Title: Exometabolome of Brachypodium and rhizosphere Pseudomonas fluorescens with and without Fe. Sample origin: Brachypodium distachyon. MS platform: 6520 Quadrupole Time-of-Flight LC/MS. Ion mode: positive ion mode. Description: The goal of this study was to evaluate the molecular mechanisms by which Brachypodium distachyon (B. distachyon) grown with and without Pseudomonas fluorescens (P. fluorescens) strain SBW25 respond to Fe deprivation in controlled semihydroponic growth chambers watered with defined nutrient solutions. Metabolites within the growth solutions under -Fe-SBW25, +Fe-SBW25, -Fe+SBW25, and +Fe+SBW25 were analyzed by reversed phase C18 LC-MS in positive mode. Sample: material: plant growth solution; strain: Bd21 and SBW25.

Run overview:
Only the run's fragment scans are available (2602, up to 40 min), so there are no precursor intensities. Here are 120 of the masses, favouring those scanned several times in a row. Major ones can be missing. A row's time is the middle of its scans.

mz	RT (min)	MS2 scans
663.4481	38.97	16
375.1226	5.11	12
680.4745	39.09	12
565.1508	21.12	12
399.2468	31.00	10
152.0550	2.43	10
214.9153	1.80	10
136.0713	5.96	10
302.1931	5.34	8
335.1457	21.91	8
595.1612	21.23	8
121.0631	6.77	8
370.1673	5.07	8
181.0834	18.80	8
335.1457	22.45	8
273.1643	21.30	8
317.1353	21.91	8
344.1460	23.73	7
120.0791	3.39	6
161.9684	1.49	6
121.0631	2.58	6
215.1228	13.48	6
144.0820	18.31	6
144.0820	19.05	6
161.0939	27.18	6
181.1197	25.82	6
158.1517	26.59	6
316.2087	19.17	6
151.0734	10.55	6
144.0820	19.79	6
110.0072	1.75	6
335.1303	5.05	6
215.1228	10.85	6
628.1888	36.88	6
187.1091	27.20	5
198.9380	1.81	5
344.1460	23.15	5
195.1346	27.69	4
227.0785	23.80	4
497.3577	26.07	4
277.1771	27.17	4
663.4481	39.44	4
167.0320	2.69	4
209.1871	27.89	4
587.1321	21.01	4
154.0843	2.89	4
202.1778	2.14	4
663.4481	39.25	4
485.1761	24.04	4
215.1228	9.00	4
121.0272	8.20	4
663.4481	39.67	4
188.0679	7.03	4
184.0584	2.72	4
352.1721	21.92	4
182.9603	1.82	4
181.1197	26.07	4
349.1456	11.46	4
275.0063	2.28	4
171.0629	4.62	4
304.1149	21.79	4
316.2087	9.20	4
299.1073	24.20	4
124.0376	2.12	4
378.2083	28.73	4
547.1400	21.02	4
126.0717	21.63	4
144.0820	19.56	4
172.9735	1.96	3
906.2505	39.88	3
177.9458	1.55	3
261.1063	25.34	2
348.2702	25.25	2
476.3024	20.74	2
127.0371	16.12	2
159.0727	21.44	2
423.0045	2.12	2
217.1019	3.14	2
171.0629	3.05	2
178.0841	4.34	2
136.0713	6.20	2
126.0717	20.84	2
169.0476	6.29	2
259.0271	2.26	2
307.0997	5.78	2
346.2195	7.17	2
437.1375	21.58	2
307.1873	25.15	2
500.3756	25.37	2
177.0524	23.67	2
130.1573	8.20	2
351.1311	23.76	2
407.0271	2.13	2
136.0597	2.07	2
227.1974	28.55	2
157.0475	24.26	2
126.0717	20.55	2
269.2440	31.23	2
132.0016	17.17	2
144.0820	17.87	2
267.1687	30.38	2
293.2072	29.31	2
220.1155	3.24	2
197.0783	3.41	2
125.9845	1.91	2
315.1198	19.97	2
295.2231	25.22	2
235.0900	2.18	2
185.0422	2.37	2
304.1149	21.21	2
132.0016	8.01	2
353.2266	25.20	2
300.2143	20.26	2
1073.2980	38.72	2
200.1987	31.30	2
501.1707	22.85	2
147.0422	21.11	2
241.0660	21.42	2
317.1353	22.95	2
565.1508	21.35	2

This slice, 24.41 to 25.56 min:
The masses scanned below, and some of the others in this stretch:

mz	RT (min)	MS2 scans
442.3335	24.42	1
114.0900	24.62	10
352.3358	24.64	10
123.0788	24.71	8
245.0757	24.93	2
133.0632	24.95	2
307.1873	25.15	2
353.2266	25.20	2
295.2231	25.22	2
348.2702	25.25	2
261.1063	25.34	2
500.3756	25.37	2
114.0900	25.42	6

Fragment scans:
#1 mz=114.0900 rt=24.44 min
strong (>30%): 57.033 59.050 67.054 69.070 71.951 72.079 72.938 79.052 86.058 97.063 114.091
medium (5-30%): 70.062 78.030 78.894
Ion formula C6H12NO+; adduct and structure open. This scan alone may not settle the call.

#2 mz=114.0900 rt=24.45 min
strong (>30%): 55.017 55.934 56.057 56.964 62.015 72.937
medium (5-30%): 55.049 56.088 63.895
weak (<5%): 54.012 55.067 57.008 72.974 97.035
Ion formula C6H12NO+; adduct and structure open. This scan alone may not settle the call. Much of the strong signal is not assigned to this ion.

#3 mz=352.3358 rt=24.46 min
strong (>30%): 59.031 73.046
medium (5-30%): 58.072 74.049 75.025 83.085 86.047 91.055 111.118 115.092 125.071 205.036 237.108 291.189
Fragments with one fitting formula: 125.071 C6H9N2O+, 83.085 C6H11+.

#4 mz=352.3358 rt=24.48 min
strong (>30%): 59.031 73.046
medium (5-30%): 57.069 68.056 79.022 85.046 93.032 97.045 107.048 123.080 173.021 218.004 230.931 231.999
Fragments with one fitting formula: 123.080 C8H11O+, 57.069 C4H9+.

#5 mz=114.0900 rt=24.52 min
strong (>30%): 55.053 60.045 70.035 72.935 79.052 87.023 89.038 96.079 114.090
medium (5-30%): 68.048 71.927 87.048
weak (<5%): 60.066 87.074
Likely formula C6H11NO ([M+H]+, ion C6H12NO+).

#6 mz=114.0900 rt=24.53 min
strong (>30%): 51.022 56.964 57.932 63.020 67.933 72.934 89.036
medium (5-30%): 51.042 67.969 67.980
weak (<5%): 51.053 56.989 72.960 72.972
Ion formula C6H12NO+; adduct and structure open. This scan alone may not settle the call. Much of the strong signal is not assigned to this ion.

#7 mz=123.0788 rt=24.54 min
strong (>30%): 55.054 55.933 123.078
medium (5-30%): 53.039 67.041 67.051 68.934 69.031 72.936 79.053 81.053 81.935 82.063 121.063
Tentative composition C8H11O+. Much of the strong signal is not assigned to this ion.

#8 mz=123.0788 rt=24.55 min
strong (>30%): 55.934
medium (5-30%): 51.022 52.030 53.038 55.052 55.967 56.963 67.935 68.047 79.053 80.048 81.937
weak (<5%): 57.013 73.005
Tentative composition C8H11O+. Much of the strong signal is not assigned to this ion.

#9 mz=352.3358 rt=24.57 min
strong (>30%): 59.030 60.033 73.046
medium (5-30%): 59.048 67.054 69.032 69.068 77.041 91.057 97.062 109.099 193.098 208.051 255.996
Fragments with one fitting formula: 69.068 C5H9+, 67.054 C5H7+, 59.048 C3H7O+.

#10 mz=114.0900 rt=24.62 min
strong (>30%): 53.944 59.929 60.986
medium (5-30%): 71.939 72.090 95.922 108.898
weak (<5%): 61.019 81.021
Tentative composition C6H12NO+. Much of the strong signal is not assigned to this ion.

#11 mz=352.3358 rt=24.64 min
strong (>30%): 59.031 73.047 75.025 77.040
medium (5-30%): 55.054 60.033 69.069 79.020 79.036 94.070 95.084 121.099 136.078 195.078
Fragments with one fitting formula: 69.069 C5H9+, 55.054 C4H7+.

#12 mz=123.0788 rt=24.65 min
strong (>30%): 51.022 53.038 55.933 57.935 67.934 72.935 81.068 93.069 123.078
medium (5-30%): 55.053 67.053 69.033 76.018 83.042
Tentative composition C8H11O+. Much of the strong signal is not assigned to this ion.

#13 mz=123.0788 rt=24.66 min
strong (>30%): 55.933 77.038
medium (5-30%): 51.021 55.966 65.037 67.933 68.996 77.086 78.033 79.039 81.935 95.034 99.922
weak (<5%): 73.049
Ion formula C8H11O+; adduct and structure open. This scan alone may not settle the call. Much of the strong signal is not assigned to this ion.

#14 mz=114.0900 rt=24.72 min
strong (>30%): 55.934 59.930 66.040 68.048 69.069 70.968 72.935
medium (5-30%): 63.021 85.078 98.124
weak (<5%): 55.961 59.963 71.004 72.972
Tentative composition C6H12NO+. Much of the strong signal is not assigned to this ion.

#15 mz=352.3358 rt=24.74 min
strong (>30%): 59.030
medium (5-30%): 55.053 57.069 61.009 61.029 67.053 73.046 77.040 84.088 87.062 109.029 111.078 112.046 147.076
Fragments with one fitting formula: 67.053 C5H7+, 57.069 C4H9+, 55.053 C4H7+.

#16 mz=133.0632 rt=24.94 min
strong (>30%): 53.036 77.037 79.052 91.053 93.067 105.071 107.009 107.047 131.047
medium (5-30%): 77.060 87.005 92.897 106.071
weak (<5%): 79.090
Ion formula C9H9O+; adduct and structure open. This scan alone may not settle the call. Much of the strong signal is not assigned to this ion.

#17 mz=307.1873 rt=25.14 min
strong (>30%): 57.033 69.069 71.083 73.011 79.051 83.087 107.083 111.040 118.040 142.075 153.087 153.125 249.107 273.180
Tentative composition C18H27O4+. This scan alone may not settle the call. Much of the strong signal is not assigned to this ion.

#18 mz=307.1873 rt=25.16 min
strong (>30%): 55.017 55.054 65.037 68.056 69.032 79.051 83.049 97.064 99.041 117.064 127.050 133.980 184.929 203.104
Likely formula C18H26O4 ([M+H]+, ion C18H27O4+). Much of the strong signal is not assigned to this ion.

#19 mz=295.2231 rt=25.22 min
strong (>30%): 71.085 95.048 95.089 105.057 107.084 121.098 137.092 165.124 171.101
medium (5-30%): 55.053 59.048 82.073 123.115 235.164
Tentative composition C18H31O3+. Much of the strong signal is not assigned to this ion.

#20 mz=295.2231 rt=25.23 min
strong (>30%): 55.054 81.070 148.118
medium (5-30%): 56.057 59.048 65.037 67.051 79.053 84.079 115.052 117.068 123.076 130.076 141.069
Fragments with one fitting formula: 81.070 C6H9+, 79.053 C6H7+, 59.048 C3H7O+, 55.054 C4H7+.

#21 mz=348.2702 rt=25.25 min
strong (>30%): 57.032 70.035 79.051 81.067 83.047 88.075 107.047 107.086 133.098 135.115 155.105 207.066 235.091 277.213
Fragments with one fitting formula: 135.115 C10H15+, 88.075 C4H10NO+, 57.032 C3H5O+. Candidate ion formulas, none certain: C18H38NO5+, score 0.10.

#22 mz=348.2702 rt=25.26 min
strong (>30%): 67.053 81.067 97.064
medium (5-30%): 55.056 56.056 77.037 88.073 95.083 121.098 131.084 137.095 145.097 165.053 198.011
Fragments with one fitting formula: 131.084 C10H11+, 97.064 C6H9O+, 67.053 C5H7+.

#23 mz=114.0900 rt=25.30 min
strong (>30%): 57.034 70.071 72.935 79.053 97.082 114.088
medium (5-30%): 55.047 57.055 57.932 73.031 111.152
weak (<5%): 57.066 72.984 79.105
Mass differences fit H2O + NH3 to 79.053. Fragments with one fitting formula: 57.034 C3H5O+.

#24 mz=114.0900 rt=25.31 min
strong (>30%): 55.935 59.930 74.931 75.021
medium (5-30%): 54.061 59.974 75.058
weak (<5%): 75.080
Tentative composition C6H12NO+. This scan alone may not settle the call. Much of the strong signal is not assigned to this ion.

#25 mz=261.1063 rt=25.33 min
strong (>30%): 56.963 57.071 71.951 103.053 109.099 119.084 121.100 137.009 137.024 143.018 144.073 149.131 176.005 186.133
Fragments with one fitting formula: 149.131 C11H17+, 119.084 C9H11+, 103.053 C8H7+.

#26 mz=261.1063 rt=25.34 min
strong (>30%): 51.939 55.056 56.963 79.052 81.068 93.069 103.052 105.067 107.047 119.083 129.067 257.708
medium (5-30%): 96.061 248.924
Fragments with one fitting formula: 93.069 C7H9+.

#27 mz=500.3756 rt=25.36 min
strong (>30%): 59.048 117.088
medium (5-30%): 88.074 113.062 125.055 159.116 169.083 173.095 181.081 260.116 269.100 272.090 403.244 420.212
Tentative composition C24H54NO9+. Much of the strong signal is not assigned to this ion.

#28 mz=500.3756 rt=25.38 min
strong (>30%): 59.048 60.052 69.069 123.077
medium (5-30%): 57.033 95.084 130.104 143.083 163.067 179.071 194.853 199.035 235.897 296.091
Ion formula C24H54NO9+; adduct and structure open. This scan alone may not settle the call. Much of the strong signal is not assigned to this ion.

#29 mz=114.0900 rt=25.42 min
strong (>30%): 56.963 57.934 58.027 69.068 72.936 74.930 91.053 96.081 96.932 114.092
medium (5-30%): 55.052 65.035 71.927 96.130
Likely formula C6H11NO ([M+H]+, ion C6H12NO+). Much of the strong signal is not assigned to this ion.

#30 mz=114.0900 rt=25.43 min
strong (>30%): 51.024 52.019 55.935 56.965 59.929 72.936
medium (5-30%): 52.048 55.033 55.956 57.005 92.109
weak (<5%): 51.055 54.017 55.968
Tentative composition C6H12NO+. This scan alone may not settle the call. Much of the strong signal is not assigned to this ion.

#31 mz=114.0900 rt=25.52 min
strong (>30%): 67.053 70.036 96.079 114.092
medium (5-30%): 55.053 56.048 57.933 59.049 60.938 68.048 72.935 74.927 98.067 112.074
Tentative composition C6H12NO+.

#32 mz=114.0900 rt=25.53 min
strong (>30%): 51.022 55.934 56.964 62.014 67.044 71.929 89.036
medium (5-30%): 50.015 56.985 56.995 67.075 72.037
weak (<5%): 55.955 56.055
Ion formula C6H12NO+; adduct and structure open. This scan alone may not settle the call. Much of the strong signal is not assigned to this ion.

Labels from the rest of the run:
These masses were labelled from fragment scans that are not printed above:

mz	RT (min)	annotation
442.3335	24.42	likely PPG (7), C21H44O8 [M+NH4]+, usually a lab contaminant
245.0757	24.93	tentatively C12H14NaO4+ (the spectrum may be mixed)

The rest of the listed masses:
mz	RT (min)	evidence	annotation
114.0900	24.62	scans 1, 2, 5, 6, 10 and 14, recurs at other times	probably C6H11NO [M+H]+ (perhaps background, or a peak's tail)
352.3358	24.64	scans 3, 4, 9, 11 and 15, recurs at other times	unassigned (perhaps background, or a peak's tail)
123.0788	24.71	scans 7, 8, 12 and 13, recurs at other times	tentatively C8H11O+ (the spectrum may be mixed) (perhaps background, or a peak's tail)
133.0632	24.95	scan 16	probably C9H9O+ (the spectrum may be mixed)
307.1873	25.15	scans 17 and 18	probably C18H26O4 [M+H]+ (the spectrum may be mixed)
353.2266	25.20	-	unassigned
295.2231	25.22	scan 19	tentatively C18H31O3+ (the spectrum may be mixed)
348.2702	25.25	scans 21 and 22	unassigned
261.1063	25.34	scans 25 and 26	unassigned
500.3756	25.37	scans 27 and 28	tentatively C24H54NO9+ (the spectrum may be mixed)
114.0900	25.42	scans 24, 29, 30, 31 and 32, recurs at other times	probably C6H11NO [M+H]+ (the spectrum may be mixed) (perhaps background, or a peak's tail)